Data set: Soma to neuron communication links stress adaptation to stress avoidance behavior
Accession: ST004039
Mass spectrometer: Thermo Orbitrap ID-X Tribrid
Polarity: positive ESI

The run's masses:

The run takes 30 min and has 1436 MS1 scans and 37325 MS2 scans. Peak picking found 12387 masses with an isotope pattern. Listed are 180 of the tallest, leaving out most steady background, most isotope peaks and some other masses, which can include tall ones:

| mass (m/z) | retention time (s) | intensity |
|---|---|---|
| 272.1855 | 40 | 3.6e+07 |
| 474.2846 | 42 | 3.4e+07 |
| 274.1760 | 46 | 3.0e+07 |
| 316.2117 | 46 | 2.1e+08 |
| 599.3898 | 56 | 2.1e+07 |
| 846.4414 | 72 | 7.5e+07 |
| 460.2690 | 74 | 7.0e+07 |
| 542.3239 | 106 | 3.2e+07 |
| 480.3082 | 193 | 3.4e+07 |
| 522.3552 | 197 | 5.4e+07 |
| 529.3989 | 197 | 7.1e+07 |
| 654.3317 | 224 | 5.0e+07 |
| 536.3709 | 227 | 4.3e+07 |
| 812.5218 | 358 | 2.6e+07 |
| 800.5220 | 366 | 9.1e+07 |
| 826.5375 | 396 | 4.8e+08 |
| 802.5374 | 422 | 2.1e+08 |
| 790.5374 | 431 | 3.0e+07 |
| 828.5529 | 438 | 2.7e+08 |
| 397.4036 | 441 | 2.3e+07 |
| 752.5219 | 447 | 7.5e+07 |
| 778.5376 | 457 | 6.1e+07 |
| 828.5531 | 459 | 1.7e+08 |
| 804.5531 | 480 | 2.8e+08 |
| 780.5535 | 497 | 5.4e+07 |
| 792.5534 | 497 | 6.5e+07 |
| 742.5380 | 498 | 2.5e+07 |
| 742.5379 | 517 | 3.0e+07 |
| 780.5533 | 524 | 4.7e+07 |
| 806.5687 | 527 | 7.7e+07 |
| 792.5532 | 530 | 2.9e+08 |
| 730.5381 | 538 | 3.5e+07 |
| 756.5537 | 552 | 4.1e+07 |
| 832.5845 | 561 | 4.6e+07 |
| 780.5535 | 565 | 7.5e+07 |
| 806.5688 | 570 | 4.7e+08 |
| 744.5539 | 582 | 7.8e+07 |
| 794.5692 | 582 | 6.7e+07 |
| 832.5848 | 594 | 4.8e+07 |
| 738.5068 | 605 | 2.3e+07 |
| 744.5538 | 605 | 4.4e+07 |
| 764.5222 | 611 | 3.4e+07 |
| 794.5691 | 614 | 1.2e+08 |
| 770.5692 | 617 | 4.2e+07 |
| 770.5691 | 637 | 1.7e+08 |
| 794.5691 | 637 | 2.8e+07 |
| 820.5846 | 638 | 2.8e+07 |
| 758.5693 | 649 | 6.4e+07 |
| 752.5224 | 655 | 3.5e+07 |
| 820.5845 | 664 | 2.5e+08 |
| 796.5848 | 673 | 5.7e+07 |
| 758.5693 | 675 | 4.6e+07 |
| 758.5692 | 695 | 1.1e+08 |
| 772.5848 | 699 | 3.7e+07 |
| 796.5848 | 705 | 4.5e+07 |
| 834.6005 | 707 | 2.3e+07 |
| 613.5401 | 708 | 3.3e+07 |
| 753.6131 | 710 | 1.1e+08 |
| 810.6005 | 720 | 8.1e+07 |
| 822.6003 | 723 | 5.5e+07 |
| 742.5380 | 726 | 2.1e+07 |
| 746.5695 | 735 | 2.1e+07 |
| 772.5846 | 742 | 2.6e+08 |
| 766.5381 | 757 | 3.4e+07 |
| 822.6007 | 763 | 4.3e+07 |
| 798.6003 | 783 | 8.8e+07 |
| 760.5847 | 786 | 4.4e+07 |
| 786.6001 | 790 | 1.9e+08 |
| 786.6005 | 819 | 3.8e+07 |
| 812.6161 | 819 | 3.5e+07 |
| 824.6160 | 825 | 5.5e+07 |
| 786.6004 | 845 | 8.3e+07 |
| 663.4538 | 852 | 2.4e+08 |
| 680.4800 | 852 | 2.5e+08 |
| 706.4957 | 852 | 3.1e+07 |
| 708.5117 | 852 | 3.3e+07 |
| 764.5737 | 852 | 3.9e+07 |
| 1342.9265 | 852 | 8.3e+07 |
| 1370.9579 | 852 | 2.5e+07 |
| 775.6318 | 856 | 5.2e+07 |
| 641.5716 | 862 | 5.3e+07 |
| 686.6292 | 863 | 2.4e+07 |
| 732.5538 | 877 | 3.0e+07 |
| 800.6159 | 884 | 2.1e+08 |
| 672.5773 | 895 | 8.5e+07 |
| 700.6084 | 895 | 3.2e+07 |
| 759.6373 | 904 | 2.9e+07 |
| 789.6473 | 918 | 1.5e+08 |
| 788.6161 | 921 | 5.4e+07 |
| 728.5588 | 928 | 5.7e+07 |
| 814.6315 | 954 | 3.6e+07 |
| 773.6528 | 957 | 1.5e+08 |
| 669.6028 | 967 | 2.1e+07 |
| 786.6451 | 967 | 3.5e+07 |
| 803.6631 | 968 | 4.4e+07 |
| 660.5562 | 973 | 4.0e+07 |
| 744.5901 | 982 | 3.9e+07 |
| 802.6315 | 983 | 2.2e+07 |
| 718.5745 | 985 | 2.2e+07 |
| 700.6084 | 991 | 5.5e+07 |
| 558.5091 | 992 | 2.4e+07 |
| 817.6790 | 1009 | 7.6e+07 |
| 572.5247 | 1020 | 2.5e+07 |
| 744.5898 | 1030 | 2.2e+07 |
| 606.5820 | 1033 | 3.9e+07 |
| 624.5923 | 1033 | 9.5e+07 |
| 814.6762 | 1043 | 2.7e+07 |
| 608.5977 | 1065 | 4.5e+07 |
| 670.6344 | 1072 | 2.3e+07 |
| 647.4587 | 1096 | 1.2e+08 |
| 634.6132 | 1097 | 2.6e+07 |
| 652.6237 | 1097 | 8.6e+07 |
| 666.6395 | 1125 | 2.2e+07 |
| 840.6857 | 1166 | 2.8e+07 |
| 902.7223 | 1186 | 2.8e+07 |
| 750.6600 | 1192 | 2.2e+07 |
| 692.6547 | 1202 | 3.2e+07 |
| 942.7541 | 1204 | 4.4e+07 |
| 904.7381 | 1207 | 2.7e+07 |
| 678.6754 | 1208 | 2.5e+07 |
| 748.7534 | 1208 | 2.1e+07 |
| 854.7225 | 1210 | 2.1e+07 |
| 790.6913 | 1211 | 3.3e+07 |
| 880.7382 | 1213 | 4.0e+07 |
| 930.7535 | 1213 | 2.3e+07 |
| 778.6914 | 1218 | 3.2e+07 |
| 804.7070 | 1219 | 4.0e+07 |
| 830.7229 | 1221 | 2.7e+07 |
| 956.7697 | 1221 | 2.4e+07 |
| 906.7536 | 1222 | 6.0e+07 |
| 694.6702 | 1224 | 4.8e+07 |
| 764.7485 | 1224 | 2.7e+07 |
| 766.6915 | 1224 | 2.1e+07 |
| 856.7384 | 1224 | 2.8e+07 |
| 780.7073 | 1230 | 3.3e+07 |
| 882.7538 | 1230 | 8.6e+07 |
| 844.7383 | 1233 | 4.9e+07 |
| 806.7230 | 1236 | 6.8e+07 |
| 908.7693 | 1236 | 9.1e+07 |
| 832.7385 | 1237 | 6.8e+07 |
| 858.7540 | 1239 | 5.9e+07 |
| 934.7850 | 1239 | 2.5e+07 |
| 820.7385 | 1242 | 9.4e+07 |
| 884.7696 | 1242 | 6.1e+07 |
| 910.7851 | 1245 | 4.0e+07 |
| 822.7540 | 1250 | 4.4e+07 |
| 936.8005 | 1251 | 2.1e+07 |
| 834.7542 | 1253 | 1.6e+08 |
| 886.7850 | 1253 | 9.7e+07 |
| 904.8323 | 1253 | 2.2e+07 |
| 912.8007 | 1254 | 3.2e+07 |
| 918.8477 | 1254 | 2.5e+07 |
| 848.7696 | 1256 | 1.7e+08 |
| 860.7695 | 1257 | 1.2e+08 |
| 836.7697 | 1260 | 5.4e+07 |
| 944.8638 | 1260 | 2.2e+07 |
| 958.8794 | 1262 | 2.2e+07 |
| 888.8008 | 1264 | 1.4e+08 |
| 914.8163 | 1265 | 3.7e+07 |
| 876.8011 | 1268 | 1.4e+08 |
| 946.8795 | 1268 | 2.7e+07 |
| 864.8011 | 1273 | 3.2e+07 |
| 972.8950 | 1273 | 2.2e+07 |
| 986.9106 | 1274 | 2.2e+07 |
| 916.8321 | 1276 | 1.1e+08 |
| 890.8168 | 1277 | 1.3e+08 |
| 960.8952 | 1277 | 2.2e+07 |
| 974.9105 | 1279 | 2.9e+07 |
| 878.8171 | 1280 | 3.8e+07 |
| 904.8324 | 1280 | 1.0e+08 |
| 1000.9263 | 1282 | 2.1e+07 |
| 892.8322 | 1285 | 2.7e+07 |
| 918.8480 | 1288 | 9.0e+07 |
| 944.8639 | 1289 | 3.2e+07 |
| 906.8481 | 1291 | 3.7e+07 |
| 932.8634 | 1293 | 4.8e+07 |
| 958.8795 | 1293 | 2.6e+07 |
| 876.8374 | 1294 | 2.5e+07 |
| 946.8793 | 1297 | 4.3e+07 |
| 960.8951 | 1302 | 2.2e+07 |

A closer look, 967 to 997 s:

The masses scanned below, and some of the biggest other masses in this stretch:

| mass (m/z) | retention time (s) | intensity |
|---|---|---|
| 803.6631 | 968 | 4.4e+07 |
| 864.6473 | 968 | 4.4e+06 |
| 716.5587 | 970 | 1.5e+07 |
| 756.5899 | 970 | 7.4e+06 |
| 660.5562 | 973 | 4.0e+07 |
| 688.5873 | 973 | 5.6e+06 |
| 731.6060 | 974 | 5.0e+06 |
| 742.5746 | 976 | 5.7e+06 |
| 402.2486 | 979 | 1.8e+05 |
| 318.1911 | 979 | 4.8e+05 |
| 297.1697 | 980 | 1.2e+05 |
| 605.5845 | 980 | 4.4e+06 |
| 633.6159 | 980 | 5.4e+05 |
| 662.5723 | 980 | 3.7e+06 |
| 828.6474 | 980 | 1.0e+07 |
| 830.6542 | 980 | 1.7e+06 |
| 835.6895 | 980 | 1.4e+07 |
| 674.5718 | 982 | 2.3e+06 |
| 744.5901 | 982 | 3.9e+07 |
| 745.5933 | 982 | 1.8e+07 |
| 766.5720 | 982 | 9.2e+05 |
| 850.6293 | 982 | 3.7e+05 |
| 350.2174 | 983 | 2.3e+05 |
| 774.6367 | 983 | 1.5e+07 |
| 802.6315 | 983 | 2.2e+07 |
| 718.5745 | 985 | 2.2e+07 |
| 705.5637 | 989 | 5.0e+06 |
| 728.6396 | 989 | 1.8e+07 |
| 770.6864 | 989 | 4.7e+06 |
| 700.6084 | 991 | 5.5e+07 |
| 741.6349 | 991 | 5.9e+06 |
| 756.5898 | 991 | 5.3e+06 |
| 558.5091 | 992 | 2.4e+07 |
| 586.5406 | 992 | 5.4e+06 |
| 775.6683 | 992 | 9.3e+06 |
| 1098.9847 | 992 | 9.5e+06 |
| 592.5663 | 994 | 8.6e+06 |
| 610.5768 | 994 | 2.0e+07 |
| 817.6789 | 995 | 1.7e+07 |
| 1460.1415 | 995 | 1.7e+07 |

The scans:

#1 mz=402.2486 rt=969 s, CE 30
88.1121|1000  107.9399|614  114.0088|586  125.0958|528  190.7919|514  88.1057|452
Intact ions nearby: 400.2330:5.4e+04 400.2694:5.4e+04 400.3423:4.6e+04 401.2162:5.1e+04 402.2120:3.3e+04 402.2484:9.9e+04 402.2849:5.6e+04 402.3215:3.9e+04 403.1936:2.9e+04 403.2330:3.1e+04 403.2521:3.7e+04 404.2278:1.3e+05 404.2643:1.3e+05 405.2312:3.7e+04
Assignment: Ion formula probably C20H36NO7+. Another ion of the same compound would help confirm this. Estimated probability 0.60. The spectrum may be mixed.
Assigned peaks: 88.1121: C5H14N+; 125.0958: C8H13O+

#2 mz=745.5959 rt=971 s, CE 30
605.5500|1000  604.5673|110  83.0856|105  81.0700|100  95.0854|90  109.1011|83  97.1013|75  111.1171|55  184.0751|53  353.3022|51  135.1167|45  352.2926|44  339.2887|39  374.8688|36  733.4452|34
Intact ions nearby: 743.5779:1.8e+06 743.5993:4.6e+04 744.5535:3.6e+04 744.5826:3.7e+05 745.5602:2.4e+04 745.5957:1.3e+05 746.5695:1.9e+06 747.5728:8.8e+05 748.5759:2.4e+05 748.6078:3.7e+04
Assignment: By mass alone: 109.1011 C8H13+, 97.1013 C7H13+, 95.0854 C7H11+, 83.0856 C6H11+, 81.0700 C6H9+.

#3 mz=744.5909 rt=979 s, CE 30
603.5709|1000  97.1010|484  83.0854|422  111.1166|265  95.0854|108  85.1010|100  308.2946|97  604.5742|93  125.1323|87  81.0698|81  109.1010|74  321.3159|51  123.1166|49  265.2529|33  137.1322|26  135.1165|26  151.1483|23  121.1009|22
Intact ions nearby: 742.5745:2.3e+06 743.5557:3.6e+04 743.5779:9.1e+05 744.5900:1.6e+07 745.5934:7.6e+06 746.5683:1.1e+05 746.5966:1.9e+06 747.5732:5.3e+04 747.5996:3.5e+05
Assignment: Composition C42H83NO7P+; not identified further. Estimated probability 1.00. Class: Glycerophospholipids.
Assigned peaks: 81.0698: C6H9+; 83.0854: C6H11+; 85.1010: C6H13+; 95.0854: C7H11+; 97.1010: C7H13+; 109.1010: C8H13+; 111.1166: C8H15+; 123.1166: C9H15+; 125.1323: C9H17+; 308.2946: C20H38NO+; 603.5709: C40H75O3+

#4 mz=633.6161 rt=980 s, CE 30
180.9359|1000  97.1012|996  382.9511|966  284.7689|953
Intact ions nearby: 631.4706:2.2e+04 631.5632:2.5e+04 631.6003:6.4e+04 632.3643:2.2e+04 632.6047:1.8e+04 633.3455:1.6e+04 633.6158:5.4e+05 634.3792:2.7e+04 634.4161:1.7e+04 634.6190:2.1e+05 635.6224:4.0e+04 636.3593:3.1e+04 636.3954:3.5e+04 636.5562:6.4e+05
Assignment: Reads as inorganic or metal-containing ion. Estimated probability 0.65.

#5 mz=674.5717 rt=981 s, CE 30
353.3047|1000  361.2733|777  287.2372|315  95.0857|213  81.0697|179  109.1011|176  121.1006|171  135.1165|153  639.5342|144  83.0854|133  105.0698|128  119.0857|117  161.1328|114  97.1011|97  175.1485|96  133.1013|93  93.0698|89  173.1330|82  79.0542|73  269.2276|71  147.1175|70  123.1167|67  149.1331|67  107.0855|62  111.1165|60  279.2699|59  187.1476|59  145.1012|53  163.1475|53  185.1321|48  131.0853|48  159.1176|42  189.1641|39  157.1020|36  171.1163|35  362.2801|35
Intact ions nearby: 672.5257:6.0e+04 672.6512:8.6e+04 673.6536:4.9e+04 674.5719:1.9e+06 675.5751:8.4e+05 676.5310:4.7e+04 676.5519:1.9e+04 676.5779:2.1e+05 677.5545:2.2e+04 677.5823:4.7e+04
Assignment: Lipid: DG 19:1_20:4 (C42H72O5, [M+NH4]+). Double-bond positions are not determined.
Assigned peaks: 79.0542: C6H7+; 81.0697: C6H9+; 83.0854: C6H11+; 93.0698: C7H9+; 95.0857: C7H11+; 97.1011: C7H13+; 105.0698: C8H9+; 107.0855: C8H11+; 109.1011: C8H13+; 111.1165: C8H15+; 119.0857: C9H11+; 121.1006: C9H13+; 123.1167: C9H15+; 131.0853: C10H11+; 133.1013: C10H13+; 135.1165: C10H15+; 145.1012: C11H13+; 147.1175: C11H15+; 149.1331: C11H17+; 161.1328: C12H17+; 163.1475: C12H19+; 173.1330: C13H17+; 175.1485: C13H19+; 185.1321: C14H17+; 187.1476: C14H19+; 287.2372: C20H31O+; 353.3047: C22H41O3+; 361.2733: C23H37O3+; 639.5342: C42H71O4+ (loss of H2O + NH3)

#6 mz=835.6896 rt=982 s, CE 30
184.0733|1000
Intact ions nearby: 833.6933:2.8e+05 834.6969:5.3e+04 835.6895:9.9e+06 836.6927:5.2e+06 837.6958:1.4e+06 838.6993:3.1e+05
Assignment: Composition C46H96N2O8P+; not identified further. Estimated probability 0.99. Class: Glycerophospholipids.
Assigned peaks: 184.0733: C5H15NO4P+

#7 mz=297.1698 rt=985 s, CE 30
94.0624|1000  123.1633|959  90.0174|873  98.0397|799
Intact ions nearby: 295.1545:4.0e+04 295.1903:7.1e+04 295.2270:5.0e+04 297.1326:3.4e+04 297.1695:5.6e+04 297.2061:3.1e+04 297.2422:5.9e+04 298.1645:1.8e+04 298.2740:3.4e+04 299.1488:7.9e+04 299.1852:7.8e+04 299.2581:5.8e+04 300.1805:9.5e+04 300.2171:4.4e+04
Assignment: Ion formula probably C16H25O5+. Another ion of the same compound would help confirm this. Some main peaks are unassigned, so the spectrum may be mixed. The spectrum may be mixed.

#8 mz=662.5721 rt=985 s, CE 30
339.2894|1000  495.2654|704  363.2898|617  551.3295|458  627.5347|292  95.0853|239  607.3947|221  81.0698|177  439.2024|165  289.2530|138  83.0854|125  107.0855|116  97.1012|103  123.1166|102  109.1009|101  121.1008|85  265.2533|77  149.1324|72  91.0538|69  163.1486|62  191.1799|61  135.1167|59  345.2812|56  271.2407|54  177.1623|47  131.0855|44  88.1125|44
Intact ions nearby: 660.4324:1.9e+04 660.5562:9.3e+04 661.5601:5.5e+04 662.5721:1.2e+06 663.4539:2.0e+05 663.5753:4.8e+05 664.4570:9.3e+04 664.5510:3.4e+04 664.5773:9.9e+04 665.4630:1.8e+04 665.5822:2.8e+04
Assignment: Fragments are those of a diacylglycerol. Mass fits DG 18:1_20:3, C41H72O5, as [M+NH4]+. Double-bond positions are not determined.
Assigned peaks: 81.0698: C6H9+; 83.0854: C6H11+; 88.1125: C5H14N+; 91.0538: C7H7+; 95.0853: C7H11+; 97.1012: C7H13+; 107.0855: C8H11+; 109.1009: C8H13+; 121.1008: C9H13+; 123.1166: C9H15+; 131.0855: C10H11+; 135.1167: C10H15+; 149.1324: C11H17+; 163.1486: C12H19+; 191.1799: C14H23+; 271.2407: C20H31+; 289.2530: C20H33O+; 339.2894: C21H39O3+; 363.2898: C23H39O3+; 627.5347: C41H71O4+ (loss of H2O + NH3)

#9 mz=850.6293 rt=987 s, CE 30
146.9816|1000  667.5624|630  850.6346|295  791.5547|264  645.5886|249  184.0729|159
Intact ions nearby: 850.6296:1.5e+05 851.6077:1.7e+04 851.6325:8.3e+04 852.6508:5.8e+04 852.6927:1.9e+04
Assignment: Ion formula probably C47H90NNaO8P+.
Assigned peaks: 146.9816: C2H5NaO4P+; 791.5547: C44H81NaO8P+ (loss of C3H9N); 850.6346: precursor

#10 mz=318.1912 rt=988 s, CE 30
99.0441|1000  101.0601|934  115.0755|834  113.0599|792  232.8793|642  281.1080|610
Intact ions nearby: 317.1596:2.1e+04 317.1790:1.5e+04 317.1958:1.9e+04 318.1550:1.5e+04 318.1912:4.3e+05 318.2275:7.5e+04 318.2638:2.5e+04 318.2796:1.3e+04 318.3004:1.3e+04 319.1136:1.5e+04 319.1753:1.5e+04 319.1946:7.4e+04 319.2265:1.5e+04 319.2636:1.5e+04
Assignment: Ion formula probably C15H28NO6+. This scan alone may not settle the call. Estimated probability 0.89.
Assigned peaks: 99.0441: C5H7O2+; 101.0601: C5H9O2+; 113.0599: C6H9O2+; 115.0755: C6H11O2+

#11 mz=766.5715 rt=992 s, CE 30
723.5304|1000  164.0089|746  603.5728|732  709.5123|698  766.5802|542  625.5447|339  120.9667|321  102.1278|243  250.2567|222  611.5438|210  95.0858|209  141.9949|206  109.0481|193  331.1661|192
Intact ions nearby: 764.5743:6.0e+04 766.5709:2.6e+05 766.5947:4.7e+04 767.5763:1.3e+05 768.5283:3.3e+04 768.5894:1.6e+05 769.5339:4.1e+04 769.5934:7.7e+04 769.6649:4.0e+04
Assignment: By mass alone: 102.1278 C6H16N+, 95.0858 C7H11+.

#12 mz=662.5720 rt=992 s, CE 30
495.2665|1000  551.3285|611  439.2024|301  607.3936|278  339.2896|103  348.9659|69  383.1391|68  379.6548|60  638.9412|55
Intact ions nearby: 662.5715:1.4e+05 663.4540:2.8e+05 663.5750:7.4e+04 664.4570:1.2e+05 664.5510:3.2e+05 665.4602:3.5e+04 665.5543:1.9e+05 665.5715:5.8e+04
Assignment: Composition C41H76NO5+; not identified further. Some main peaks are unassigned, so the spectrum may be mixed.

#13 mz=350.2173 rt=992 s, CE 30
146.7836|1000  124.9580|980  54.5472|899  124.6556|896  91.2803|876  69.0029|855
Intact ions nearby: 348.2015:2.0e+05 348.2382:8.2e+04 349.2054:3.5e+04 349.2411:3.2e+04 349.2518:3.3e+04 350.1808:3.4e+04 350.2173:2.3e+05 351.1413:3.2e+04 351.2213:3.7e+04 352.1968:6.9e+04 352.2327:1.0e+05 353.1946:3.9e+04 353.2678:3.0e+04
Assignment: Ion formula probably C16H32NO7+. This scan alone may not settle the call. Some main peaks are unassigned, so the spectrum may be mixed.

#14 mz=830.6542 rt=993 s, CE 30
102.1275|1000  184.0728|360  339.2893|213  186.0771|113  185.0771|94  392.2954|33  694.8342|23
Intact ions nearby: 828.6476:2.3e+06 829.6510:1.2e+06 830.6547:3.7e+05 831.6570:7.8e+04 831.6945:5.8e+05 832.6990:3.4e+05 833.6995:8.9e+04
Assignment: Ion formula probably C47H91NO8P+.

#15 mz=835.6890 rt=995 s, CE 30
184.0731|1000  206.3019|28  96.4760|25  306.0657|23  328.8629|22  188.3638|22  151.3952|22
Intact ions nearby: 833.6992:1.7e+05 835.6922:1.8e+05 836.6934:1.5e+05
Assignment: Ion formula probably C46H96N2O8P+. Estimated probability 0.73. Class: Glycerophospholipids.
Assigned peaks: 184.0731: C5H15NO4P+

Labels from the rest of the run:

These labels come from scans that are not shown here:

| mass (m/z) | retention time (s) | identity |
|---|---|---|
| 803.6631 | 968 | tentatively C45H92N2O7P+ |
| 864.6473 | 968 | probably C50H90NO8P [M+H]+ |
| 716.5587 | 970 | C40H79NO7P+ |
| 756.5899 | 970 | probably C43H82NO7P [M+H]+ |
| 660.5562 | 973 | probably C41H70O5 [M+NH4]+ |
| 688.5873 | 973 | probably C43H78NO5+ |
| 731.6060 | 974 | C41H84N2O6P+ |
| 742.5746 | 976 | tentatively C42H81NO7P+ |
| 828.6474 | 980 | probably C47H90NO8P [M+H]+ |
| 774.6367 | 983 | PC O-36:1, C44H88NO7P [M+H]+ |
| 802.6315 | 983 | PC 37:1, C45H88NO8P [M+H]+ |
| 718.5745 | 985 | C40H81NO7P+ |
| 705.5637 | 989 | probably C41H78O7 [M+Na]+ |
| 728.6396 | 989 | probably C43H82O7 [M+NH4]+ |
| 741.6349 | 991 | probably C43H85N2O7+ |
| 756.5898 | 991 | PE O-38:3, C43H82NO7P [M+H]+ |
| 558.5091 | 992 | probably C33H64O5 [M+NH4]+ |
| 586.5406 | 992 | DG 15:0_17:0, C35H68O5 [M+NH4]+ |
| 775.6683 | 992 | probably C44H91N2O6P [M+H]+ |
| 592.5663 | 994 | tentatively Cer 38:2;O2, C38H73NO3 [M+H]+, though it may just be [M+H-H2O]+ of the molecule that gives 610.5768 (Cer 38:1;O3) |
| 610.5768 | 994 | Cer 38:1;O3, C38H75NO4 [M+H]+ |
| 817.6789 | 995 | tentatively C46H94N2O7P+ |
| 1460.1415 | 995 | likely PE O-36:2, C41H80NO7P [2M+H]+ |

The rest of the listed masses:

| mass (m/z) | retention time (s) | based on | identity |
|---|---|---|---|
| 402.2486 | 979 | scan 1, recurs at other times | tentatively C20H36NO7+ (the spectrum may be mixed) (perhaps background, or a peak's tail) |
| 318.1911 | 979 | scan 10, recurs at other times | tentatively C15H28NO6+ (perhaps background, or a peak's tail) |
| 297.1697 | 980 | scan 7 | tentatively C16H25O5+ (the spectrum may be mixed) |
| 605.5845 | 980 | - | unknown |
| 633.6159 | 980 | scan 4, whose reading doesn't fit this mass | unknown |
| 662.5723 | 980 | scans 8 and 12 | DG 18:1_20:3, C41H72O5 [M+NH4]+ |
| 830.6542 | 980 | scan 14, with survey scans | probably an isotope peak of 828.6474 |
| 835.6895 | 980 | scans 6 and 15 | C46H96N2O8P+ |
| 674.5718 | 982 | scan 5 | DG 19:1_20:4, C42H72O5 [M+NH4]+ |
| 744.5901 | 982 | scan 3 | C42H83NO7P+ |
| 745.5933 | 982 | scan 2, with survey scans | probably an isotope peak of 744.5901 |
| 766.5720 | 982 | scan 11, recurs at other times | unknown (perhaps background, or a peak's tail) |
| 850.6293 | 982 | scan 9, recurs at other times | tentatively C47H90NNaO8P+ (perhaps background, or a peak's tail) |
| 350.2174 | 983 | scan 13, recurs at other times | tentatively C16H32NO7+ (the spectrum may be mixed) (perhaps background, or a peak's tail) |
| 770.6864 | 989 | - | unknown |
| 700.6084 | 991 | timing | probably [M+NH4]+ of the molecule that gives 705.5637 (C41H78O7) |
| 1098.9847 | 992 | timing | probably [2M+NH4]+ of the molecule that gives 558.5091 (C33H64O5) |

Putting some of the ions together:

- At 989 s, 2 masses probably come from one molecule, C41H78O7: 705.5637 [M+Na]+ and 700.6084 [M+NH4]+.
- At 992 s, 2 masses probably come from one molecule, C33H64O5: 558.5091 [M+NH4]+ and 1098.9847 [2M+NH4]+.